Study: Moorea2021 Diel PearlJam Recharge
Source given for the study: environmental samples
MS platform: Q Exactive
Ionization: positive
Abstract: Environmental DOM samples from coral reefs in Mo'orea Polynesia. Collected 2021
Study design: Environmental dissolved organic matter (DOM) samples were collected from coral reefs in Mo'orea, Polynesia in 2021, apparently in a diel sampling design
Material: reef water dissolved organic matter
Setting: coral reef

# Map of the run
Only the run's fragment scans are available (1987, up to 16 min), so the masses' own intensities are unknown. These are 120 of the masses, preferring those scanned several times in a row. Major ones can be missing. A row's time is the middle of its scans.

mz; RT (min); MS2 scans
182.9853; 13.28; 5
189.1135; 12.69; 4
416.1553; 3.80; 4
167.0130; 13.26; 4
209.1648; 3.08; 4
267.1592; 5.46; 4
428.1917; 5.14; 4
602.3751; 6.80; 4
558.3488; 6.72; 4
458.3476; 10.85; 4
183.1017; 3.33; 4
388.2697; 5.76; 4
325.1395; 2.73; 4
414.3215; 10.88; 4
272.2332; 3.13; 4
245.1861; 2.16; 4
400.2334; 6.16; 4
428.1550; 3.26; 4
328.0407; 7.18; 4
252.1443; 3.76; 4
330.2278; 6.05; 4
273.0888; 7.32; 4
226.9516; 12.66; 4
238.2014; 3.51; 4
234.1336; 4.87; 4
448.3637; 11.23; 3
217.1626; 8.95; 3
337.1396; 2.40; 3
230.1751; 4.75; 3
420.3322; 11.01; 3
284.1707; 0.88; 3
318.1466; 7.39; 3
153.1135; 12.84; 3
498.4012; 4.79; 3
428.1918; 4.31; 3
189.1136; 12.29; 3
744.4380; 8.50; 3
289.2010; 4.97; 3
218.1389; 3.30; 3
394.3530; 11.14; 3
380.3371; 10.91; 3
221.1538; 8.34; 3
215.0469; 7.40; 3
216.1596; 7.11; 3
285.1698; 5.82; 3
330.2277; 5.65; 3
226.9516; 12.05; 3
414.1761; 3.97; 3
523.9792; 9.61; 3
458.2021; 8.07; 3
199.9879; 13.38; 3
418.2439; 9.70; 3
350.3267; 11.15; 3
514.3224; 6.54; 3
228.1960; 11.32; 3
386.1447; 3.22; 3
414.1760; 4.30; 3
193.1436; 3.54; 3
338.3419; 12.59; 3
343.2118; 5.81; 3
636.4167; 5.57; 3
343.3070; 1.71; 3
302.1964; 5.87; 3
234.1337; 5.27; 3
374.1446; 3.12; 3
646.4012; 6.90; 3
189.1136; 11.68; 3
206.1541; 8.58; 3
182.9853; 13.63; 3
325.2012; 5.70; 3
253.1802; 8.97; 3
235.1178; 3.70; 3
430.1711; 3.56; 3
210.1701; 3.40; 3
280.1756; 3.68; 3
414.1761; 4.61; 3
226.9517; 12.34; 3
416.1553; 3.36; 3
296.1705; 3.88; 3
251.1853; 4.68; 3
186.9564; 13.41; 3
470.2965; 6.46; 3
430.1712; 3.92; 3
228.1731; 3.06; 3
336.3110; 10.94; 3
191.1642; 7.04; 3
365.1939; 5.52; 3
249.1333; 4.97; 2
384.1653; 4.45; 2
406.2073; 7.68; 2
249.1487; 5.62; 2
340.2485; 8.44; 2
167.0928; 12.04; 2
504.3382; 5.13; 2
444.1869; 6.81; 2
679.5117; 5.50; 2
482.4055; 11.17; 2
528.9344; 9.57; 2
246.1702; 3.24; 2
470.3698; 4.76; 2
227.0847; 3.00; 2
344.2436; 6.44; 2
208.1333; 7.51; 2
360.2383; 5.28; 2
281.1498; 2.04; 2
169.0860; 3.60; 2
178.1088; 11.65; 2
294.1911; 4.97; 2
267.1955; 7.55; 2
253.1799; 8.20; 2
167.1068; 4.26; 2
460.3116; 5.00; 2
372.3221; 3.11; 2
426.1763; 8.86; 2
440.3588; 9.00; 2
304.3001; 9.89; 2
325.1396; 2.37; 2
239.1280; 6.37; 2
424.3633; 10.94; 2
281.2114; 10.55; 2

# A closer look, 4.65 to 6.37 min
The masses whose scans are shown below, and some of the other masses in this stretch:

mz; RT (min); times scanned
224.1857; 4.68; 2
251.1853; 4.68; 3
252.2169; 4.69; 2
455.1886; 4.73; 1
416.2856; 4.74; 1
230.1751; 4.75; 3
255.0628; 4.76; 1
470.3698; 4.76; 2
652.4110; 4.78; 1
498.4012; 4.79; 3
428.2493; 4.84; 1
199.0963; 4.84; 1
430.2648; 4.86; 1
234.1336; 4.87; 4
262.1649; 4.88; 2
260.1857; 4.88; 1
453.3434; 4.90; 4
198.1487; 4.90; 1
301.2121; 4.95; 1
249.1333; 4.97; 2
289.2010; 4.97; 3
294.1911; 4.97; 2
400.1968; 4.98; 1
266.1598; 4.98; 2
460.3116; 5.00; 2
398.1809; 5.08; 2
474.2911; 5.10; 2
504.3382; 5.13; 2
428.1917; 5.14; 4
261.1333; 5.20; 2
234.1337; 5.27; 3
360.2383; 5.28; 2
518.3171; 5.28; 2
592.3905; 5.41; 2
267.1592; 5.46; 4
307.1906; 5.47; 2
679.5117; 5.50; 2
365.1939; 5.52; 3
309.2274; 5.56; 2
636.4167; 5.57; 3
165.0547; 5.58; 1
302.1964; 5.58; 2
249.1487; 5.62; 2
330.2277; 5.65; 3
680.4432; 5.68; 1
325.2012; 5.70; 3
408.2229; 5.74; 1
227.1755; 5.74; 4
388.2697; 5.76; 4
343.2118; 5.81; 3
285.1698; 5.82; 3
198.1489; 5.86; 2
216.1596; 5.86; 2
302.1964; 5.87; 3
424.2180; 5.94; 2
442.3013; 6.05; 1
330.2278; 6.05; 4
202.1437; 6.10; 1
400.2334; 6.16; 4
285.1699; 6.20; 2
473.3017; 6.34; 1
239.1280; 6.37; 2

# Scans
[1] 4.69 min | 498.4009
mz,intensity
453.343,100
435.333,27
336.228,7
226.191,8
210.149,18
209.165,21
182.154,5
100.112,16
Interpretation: Best ion formula, uncertain: C25H56NO8+. The call may need more than this one scan. (p = 0.60).
Ranked candidates for C25H52O8 [M+NH4]+: 35% CCCCCCCCCCCOCCOCCOCCOCCOCCOCCOCCO | 65% not listed
Fragment ions: 453.343 C23H49O8+ (C2H7N lost) | 435.333 C23H47O7+ | 210.149 C12H20NO2+ | 182.154 C11H20NO+

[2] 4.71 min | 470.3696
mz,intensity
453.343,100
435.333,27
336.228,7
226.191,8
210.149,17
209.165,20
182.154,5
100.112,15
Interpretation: Tentatively O=C1CCCCC(=O)NCCCCCCNC(=O)CCCCC(=O)NCCCCCCN1 (C24H44N4O4, [M+NH4]+). (p = 0.68). Likely class: Lactams.
Ranked candidates for C24H44N4O4 [M+NH4]+: 68% O=C1CCCCC(=O)NCCCCCCNC(=O)CCCCC(=O)NCCCCCCN1 | 32% not listed
Fragment ions: 453.343 C24H45N4O4+ (NH3 lost) | 435.333 C24H43N4O3+ (H2O + NH3 lost) | 226.191 C12H24N3O+ | 210.149 C12H20NO2+ | 209.165 C12H21N2O+ | 182.154 C11H20NO+ | 100.112 C6H14N+

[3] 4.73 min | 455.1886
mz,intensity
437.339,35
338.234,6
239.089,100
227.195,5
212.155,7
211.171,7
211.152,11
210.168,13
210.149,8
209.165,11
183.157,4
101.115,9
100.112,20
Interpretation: Tentatively Lactone G (AA-DEG), O=C1CCCCC(=O)OCCOCCO1 (C10H16O5, [2M+Na]+). This ion alone may not settle the call. (p = 0.58).
Fragment ions: 239.089 C10H16NaO5+

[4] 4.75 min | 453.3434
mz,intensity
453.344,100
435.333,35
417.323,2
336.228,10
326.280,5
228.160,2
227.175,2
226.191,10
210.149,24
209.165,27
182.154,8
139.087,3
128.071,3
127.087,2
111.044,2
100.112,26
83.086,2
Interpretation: Ion formula C24H45N4O4+; adduct and structure open. (p = 1.00).
Fragment ions: 453.344 C24H45N4O4+ (precursor) | 435.333 C24H43N4O3+ (H2O lost) | 417.323 C24H41N4O2+ (2 H2O lost) | 336.228 C18H30N3O3+ (C6H15NO lost) | 326.280 C18H36N3O2+ (C6H9NO2 lost) | 228.160 C12H22NO3+ | 227.175 C12H23N2O2+ | 226.191 C12H24N3O+ | 210.149 C12H20NO2+ | 209.165 C12H21N2O+ | 182.154 C11H20NO+ | 139.087 C7H11N2O+ | 128.071 C6H10NO2+ | 127.087 C6H11N2O+ | 111.044 C6H7O2+ | 100.112 C6H14N+ | 83.086 C6H11+

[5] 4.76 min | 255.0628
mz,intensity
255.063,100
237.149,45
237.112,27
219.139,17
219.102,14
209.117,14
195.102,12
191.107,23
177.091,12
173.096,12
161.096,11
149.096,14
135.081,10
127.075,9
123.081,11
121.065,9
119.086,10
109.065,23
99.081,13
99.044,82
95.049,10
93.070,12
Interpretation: Elutes with scan 3, and the two masses fit one molecule, C10H16O5, as [2M+Na]+ there and [M+K]+ here. Going by this scan only: Small ions: 135.081 C9H11O+, 127.075 C7H11O2+, 121.065 C8H9O+, 119.086 C9H11+, 109.065 C7H9O+, 99.081 C6H11O+, 99.044 C5H7O2+, 95.049 C6H7O+, 93.070 C7H9+.

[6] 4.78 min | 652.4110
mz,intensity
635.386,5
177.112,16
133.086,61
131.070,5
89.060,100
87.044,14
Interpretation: C28H58O15, [M+NH4]+: HO-PEG14-OH or an isomer (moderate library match). OCCOCCOCCOCCOCCOCCOCCOCCOCCOCCOCCOCCOCCOCCO.
Fragment ions: 635.386 C28H59O15+ (NH3 lost) | 177.112 C8H17O4+ | 133.086 C6H13O3+ | 131.070 C6H11O3+ | 89.060 C4H9O2+ | 87.044 C4H7O2+

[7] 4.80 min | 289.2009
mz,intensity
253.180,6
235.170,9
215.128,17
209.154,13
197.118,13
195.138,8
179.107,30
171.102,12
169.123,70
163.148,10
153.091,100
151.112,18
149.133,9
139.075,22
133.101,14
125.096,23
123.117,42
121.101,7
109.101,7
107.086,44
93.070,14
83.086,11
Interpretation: C15H29O5+; most likely C15H28O5 as [M+H]+. No structure assigned. (p = 0.92).
Fragment ions: 253.180 C15H25O3+ (2 H2O lost) | 235.170 C15H23O2+ (3 H2O lost) | 215.128 C11H19O4+ (C4H10O lost) | 209.154 C13H21O2+ | 195.138 C12H19O2+ | 171.102 C9H15O3+ (C6H14O2 lost) | 169.123 C10H17O2+ (C5H12O3 lost) | 163.148 C12H19+ | 153.091 C9H13O2+ | 151.112 C10H15O+ | 149.133 C11H17+ | 139.075 C8H11O2+ | 133.101 C10H13+ | 125.096 C8H13O+ (C7H16O4 lost) | 123.117 C9H15+ (C6H14O5 lost) | 121.101 C9H13+ | 109.101 C8H13+ (C7H16O5 lost) | 107.086 C8H11+ | 93.070 C7H9+ | 83.086 C6H11+

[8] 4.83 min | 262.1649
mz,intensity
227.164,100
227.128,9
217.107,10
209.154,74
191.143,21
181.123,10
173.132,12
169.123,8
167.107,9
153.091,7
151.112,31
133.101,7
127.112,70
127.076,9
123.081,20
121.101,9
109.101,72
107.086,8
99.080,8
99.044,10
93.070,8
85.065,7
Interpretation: Best ion formula, uncertain: C12H24NO5+. A better scan would help confirm this.

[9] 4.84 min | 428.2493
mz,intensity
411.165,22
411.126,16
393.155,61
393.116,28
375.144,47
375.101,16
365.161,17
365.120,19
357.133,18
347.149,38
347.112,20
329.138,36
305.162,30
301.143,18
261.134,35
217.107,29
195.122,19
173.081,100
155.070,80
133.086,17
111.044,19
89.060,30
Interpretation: Best ion formula, uncertain: C18H38NO10+. The call may need more than this one scan. Some main peaks are unassigned, so the spectrum may be mixed.

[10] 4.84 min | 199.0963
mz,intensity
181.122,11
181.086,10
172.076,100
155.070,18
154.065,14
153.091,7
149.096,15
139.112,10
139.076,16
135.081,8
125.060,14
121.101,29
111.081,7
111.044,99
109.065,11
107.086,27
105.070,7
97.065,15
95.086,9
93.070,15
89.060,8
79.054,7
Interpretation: Ion formula C10H15O4+; adduct and structure open. (p = 1.00).
Fragment ions: 181.086 C10H13O3+ (H2O lost) | 155.070 C8H11O3+ (C2H4O lost) | 153.091 C9H13O2+ (CH2O2 lost) | 139.076 C8H11O2+ (C2H4O2 lost) | 135.081 C9H11O+ (CH2O2 + H2O lost) | 125.060 C7H9O2+ (C3H6O2 lost) | 121.101 C9H13+ (CH2O4 lost) | 111.081 C7H11O+ (C3H4O3 lost) | 111.044 C6H7O2+ (C4H8O2 lost) | 109.065 C7H9O+ (C3H6O3 lost) | 107.086 C8H11+ (C2H4O4 lost) | 105.070 C8H9+ (C2H6O4 lost) | 97.065 C6H9O+ (C4H6O3 lost) | 95.086 C7H11+ (C3H4O4 lost) | 93.070 C7H9+ (C3H6O4 lost) | 89.060 C4H9O2+ (C6H6O2 lost) | 79.054 C6H7+ (C4H8O4 lost)

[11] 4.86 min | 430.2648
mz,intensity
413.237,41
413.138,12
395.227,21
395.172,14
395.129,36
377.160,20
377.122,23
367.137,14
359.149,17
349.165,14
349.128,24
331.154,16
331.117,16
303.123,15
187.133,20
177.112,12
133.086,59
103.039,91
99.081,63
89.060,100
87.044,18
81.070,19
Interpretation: C18H40NO10+; most likely C18H36O10 as [M+NH4]+. No structure assigned. (p = 0.96).
Fragment ions: 395.227 C18H35O9+ (H2O + NH3 lost) | 187.133 C10H19O3+ | 177.112 C8H17O4+ | 133.086 C6H13O3+ | 103.039 C4H7O3+ | 99.081 C6H11O+ | 89.060 C4H9O2+ | 87.044 C4H7O2+ | 81.070 C6H9+

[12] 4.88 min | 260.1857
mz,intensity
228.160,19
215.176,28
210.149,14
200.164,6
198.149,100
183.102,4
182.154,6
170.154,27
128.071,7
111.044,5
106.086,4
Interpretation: Best ion formula, uncertain: C13H26NO4+. (p = 0.80).
Fragment ions: 228.160 C12H22NO3+ (CH4O lost) | 210.149 C12H20NO2+ | 200.164 C11H22NO2+ (C2H4O2 lost) | 198.149 C11H20NO2+ (C2H6O2 lost) | 183.102 C10H15O3+ | 182.154 C11H20NO+ (C2H6O3 lost) | 170.154 C10H20NO+ (C3H6O3 lost) | 128.071 C6H10NO2+ (C7H16O2 lost) | 111.044 C6H7O2+ | 106.086 C4H12NO2+ (C9H14O2 lost)

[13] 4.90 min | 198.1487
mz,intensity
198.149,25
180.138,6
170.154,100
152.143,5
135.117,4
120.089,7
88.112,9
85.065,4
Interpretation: Ion formula C11H20NO2+; adduct and structure open. (p = 1.00).
Fragment ions: 198.149 C11H20NO2+ (precursor) | 180.138 C11H18NO+ (H2O lost) | 170.154 C10H20NO+ (CO lost) | 152.143 C10H18N+ (CH2O2 lost) | 135.117 C10H15+ (CH5NO2 lost) | 88.112 C5H14N+ (C6H6O2 lost) | 85.065 C5H9O+ (C6H11NO lost)

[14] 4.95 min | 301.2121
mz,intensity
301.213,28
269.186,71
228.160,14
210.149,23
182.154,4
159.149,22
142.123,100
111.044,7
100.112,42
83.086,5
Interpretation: C15H29N2O4+; most likely C15H28N2O4 as [M+H]+. No structure assigned. (p = 1.00).
Ranked candidates for C15H28N2O4 [M+H]+: 6% CC(=O)NCCCCCCNC(=O)CCCCCC(=O)O (in silico) | 6% COC(=O)CCCCC(=O)NCCCCCCNC(C)=O (in silico) | 88% not listed
Fragment ions: 301.213 C15H29N2O4+ (precursor) | 269.186 C14H25N2O3+ (CH4O lost) | 228.160 C12H22NO3+ (C3H7NO lost) | 210.149 C12H20NO2+ (C3H9NO2 lost) | 182.154 C11H20NO+ (C4H9NO3 lost) | 159.149 C8H19N2O+ (C7H10O3 lost) | 142.123 C8H16NO+ (C7H13NO3 lost) | 111.044 C6H7O2+ (C9H22N2O2 lost) | 100.112 C6H14N+ | 83.086 C6H11+

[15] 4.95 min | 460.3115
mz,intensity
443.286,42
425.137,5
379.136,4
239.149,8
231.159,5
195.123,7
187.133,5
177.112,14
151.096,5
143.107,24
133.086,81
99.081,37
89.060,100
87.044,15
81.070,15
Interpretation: C20H46NO10+; most likely C20H42O10 as [M+NH4]+. No structure assigned. (p = 0.99).
Fragment ions: 443.286 C20H43O10+ (NH3 lost) | 239.149 C10H23O6+ | 231.159 C12H23O4+ | 195.123 C8H19O5+ | 187.133 C10H19O3+ | 177.112 C8H17O4+ | 151.096 C6H15O4+ | 143.107 C8H15O2+ | 133.086 C6H13O3+ | 99.081 C6H11O+ | 89.060 C4H9O2+ | 87.044 C4H7O2+ | 81.070 C6H9+

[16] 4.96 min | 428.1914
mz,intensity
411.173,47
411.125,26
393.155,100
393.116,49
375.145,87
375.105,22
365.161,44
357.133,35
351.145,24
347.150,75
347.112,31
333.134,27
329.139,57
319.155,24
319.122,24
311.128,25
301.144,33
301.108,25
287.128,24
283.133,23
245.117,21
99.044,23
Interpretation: C20H30NO9+; most likely C20H26O9 as [M+NH4]+. No structure assigned. (p = 0.98).
Fragment ions: 393.155 C20H25O8+ (H2O + NH3 lost) | 375.145 C20H23O7+ (2 H2O + NH3 lost) | 365.161 C19H25O7+ (CH5NO2 lost) | 357.133 C20H21O6+ | 351.145 C18H23O7+ (C2H7NO2 lost) | 347.150 C19H23O6+ | 347.112 C18H19O7+ | 333.134 C18H21O6+ | 329.139 C19H21O5+ | 319.155 C18H23O5+ (C2H7NO4 lost) | 311.128 C19H19O4+ | 301.144 C18H21O4+ | 301.108 C17H17O5+ | 287.128 C17H19O4+ | 283.133 C18H19O3+ | 245.117 C15H17O3+ (C5H13NO6 lost) | 99.044 C5H7O2+

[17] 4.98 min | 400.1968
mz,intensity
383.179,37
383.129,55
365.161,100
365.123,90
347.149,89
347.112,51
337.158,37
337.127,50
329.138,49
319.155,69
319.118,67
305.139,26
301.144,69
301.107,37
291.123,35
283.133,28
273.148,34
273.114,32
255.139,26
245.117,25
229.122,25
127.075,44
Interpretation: C19H30NO8+; most likely C19H26O8 as [M+NH4]+. No structure assigned. (p = 0.96).
Fragment ions: 365.161 C19H25O7+ (H2O + NH3 lost) | 347.149 C19H23O6+ (2 H2O + NH3 lost) | 337.127 C17H21O7+ | 329.138 C19H21O5+ | 319.155 C18H23O5+ | 319.118 C17H19O6+ | 305.139 C17H21O5+ | 301.144 C18H21O4+ | 301.107 C17H17O5+ | 291.123 C16H19O5+ | 283.133 C18H19O3+ | 273.148 C17H21O3+ | 255.139 C17H19O2+ | 127.075 C7H11O2+

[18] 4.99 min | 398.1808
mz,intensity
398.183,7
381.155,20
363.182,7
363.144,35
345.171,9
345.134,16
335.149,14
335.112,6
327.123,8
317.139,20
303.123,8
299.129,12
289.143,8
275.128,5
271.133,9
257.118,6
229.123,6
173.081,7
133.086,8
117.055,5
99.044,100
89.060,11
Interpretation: Ion formula C19H28NO8+; adduct and structure open. (p = 1.00).
Fragment ions: 398.183 C19H28NO8+ (precursor) | 381.155 C19H25O8+ (NH3 lost) | 363.144 C19H23O7+ (H2O + NH3 lost) | 345.134 C19H21O6+ (2 H2O + NH3 lost) | 335.149 C18H23O6+ (CH5NO2 lost) | 335.112 C17H19O7+ | 327.123 C19H19O5+ | 317.139 C18H21O5+ | 303.123 C17H19O5+ | 299.129 C18H19O4+ | 289.143 C17H21O4+ (C2H7NO4 lost) | 275.128 C16H19O4+ (C3H9NO4 lost) | 271.133 C17H19O3+ | 257.118 C16H17O3+ | 229.123 C15H17O2+ (C4H11NO6 lost) | 173.081 C8H13O4+ | 133.086 C6H13O3+ | 117.055 C5H9O3+ | 99.044 C5H7O2+ | 89.060 C4H9O2+

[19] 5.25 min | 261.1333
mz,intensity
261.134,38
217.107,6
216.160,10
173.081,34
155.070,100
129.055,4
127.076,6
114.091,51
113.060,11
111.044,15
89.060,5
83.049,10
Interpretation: Ion formula C12H21O6+; adduct and structure open. (p = 0.97).
Fragment ions: 261.134 C12H21O6+ (precursor) | 217.107 C10H17O5+ (C2H4O lost) | 173.081 C8H13O4+ (C4H8O2 lost) | 155.070 C8H11O3+ (C4H10O3 lost) | 129.055 C6H9O3+ (C6H12O3 lost) | 127.076 C7H11O2+ (C5H10O4 lost) | 113.060 C6H9O2+ (C6H12O4 lost) | 111.044 C6H7O2+ (C6H14O4 lost) | 89.060 C4H9O2+ (C8H12O4 lost) | 83.049 C5H7O+ (C7H14O5 lost)

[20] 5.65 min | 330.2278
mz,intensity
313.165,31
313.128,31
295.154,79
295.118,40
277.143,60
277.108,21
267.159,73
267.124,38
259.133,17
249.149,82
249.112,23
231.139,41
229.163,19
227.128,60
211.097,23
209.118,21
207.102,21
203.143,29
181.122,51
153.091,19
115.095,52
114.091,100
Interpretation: Ion formula C17H32NO5+; adduct and structure open. (p = 0.91).
Fragment ions: 267.159 C15H23O4+ | 249.149 C15H21O3+ | 231.139 C15H19O2+ | 227.128 C12H19O4+ (C5H13NO lost) | 203.143 C14H19O+ | 181.122 C11H17O2+ (C6H15NO3 lost) | 153.091 C9H13O2+ (C8H19NO3 lost)

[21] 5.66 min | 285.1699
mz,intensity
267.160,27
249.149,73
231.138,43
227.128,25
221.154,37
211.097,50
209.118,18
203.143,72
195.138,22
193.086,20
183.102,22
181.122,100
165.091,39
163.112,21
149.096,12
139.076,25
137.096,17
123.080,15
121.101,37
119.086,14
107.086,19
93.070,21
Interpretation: Ion formula C15H25O5+; adduct and structure open. (p = 1.00).
Fragment ions: 267.160 C15H23O4+ (H2O lost) | 249.149 C15H21O3+ (2 H2O lost) | 231.138 C15H19O2+ (3 H2O lost) | 227.128 C12H19O4+ (C3H6O lost) | 221.154 C14H21O2+ (CH2O2 + H2O lost) | 211.097 C11H15O4+ (C4H10O lost) | 209.118 C12H17O3+ (C3H8O2 lost) | 203.143 C14H19O+ | 195.138 C12H19O2+ (C3H6O3 lost) | 183.102 C10H15O3+ (C5H10O2 lost) | 181.122 C11H17O2+ (C4H8O3 lost) | 165.091 C10H13O2+ (C5H12O3 lost) | 163.112 C11H15O+ (C4H10O4 lost) | 149.096 C10H13O+ (C5H12O4 lost) | 139.076 C8H11O2+ (C7H14O3 lost) | 137.096 C9H13O+ (C6H12O4 lost) | 123.080 C8H11O+ (C7H14O4 lost) | 121.101 C9H13+ (C6H12O5 lost) | 119.086 C9H11+ (C6H14O5 lost) | 107.086 C8H11+ (C7H14O5 lost) | 93.070 C7H9+ (C8H16O5 lost)

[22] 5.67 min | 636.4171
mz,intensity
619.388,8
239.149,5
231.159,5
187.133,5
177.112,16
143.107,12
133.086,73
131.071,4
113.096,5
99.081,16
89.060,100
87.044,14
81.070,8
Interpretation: C28H62NO14+; most likely C28H58O14 as [M+NH4]+. No structure assigned. (p = 0.99).
Fragment ions: 619.388 C28H59O14+ (NH3 lost) | 239.149 C10H23O6+ | 231.159 C12H23O4+ | 187.133 C10H19O3+ | 177.112 C8H17O4+ | 143.107 C8H15O2+ | 133.086 C6H13O3+ | 131.071 C6H11O3+ | 113.096 C7H13O+ | 99.081 C6H11O+ | 89.060 C4H9O2+ | 87.044 C4H7O2+ | 81.070 C6H9+

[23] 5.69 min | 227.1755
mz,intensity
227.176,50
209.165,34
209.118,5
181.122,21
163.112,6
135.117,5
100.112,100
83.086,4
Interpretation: Ion formula C12H23N2O2+; adduct and structure open. (p = 1.00).
Fragment ions: 227.176 C12H23N2O2+ (precursor) | 209.165 C12H21N2O+ (H2O lost) | 181.122 C11H17O2+ (CH6N2 lost) | 163.112 C11H15O+ | 135.117 C10H15+ (C2H8N2O2 lost) | 100.112 C6H14N+ (C6H9NO2 lost) | 83.086 C6H11+ (C6H12N2O2 lost)

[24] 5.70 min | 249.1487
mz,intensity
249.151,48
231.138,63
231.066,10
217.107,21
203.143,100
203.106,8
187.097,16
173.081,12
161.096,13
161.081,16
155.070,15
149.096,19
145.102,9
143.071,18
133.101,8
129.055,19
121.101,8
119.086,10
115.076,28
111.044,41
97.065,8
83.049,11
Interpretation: Ion formula C15H21O3+; adduct and structure open. (p = 1.00).
Fragment ions: 249.151 C15H21O3+ (precursor) | 231.138 C15H19O2+ (H2O lost) | 203.143 C14H19O+ (CH2O2 lost) | 203.106 C13H15O2+ (C2H6O lost) | 161.096 C11H13O+ (C4H8O2 lost) | 155.070 C8H11O3+ (C7H10 lost) | 149.096 C10H13O+ (C5H8O2 lost) | 145.102 C11H13+ (C4H8O3 lost) | 143.071 C7H11O3+ (C8H10 lost) | 133.101 C10H13+ (C5H8O3 lost) | 129.055 C6H9O3+ (C9H12 lost) | 121.101 C9H13+ (C6H8O3 lost) | 119.086 C9H11+ (C6H10O3 lost) | 115.076 C6H11O2+ (C9H10O lost) | 111.044 C6H7O2+ (C9H14O lost) | 97.065 C6H9O+ (C9H12O2 lost) | 83.049 C5H7O+ (C10H14O2 lost)

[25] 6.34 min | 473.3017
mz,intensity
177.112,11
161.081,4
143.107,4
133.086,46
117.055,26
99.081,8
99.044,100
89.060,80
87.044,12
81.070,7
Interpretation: Small ions: 133.086 C6H13O3+, 117.055 C5H9O3+, 99.081 C6H11O+, 99.044 C5H7O2+, 89.060 C4H9O2+, 87.044 C4H7O2+, 81.070 C6H9+. Often a marker: 133.086 (polyethylene glycol unit), 89.060 (polyethylene glycol unit); isomers are possible. Ranked ion formulas (unconfirmed): C25H46O6P+, score 0.15.

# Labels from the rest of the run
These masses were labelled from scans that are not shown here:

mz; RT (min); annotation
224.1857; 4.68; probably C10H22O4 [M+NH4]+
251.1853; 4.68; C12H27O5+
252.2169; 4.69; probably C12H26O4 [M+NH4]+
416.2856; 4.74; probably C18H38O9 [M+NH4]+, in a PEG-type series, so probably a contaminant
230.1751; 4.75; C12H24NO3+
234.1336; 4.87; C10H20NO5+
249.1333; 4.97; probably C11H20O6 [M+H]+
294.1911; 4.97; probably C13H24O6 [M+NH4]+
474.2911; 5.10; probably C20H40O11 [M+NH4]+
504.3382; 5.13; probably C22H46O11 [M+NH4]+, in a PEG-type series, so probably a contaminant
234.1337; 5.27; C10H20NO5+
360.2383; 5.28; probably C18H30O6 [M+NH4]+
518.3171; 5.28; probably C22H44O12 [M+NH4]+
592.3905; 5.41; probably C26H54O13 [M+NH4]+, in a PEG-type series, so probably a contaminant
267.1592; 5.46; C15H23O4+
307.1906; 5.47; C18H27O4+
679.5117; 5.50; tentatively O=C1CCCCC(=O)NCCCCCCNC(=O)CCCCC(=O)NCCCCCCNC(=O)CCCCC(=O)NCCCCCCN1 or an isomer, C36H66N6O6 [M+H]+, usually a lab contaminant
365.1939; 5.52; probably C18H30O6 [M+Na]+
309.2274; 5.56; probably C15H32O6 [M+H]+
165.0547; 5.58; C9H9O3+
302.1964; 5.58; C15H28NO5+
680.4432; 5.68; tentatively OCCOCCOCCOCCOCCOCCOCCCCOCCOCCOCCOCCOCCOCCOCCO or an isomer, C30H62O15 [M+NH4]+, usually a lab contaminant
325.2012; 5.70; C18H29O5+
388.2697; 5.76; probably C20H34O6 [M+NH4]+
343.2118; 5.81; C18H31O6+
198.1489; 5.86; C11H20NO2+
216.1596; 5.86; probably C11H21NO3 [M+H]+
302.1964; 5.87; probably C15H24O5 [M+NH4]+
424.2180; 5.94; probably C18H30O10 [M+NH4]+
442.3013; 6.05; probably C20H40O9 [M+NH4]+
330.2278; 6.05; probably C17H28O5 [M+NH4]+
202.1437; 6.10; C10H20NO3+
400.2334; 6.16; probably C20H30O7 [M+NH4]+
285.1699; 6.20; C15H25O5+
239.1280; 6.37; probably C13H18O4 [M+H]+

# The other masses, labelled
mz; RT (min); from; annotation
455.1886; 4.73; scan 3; tentatively Lactone G (AA-DEG), C10H16O5 [2M+Na]+, usually a lab contaminant
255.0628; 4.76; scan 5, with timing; probably [M+K]+ of the molecule that gives 455.1886 (tentatively Lactone G (AA-DEG)), usually a lab contaminant
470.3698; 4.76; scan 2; tentatively O=C1CCCCC(=O)NCCCCCCNC(=O)CCCCC(=O)NCCCCCCN1, C24H44N4O4 [M+NH4]+, usually a lab contaminant
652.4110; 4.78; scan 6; tentatively HO-PEG14-OH or an isomer, C28H58O15 [M+NH4]+, usually a lab contaminant
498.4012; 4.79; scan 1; tentatively C25H56NO8+
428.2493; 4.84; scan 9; tentatively C18H38NO10+ (the spectrum may be mixed), in a PEG-type series, so probably a contaminant
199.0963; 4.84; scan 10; C10H15O4+
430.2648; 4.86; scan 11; probably C18H36O10 [M+NH4]+
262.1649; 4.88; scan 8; tentatively C12H24NO5+
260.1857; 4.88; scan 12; tentatively C13H26NO4+
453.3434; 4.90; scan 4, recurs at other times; C24H45N4O4+ (perhaps background, or a peak's tail)
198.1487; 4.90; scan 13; C11H20NO2+
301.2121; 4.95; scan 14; probably C15H28N2O4 [M+H]+
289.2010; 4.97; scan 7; probably C15H28O5 [M+H]+
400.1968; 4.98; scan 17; probably C19H26O8 [M+NH4]+
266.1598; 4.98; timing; probably [M+NH4]+ of the molecule that gives 249.1333 (C11H20O6)
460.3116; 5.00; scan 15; probably C20H42O10 [M+NH4]+, in a PEG-type series, so probably a contaminant
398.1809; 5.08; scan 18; C19H28NO8+
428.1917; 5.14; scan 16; probably C20H26O9 [M+NH4]+
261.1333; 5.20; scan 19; C12H21O6+
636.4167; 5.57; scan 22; probably C28H58O14 [M+NH4]+, in a PEG-type series, so probably a contaminant
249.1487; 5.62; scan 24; C15H21O3+
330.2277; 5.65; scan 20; C17H32NO5+
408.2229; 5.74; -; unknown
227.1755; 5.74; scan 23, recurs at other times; C12H23N2O2+ (perhaps background, or a peak's tail)
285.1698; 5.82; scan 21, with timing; probably [M+H]+ of the molecule that gives 302.1964 (C15H24O5)
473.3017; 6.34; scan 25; unknown

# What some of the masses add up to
- At 4.73 min, 2 masses probably come from one molecule, tentatively Lactone G (AA-DEG) (C10H16O5), usually a lab contaminant: 455.1886 [2M+Na]+ and 255.0628 [M+K]+.
- At 4.97 min, 2 masses probably come from one molecule, C11H20O6: 249.1333 [M+H]+ and 266.1598 [M+NH4]+.
- At 5.87 min, 2 masses probably come from one molecule, C15H24O5: 302.1964 [M+NH4]+ and 285.1698 [M+H]+.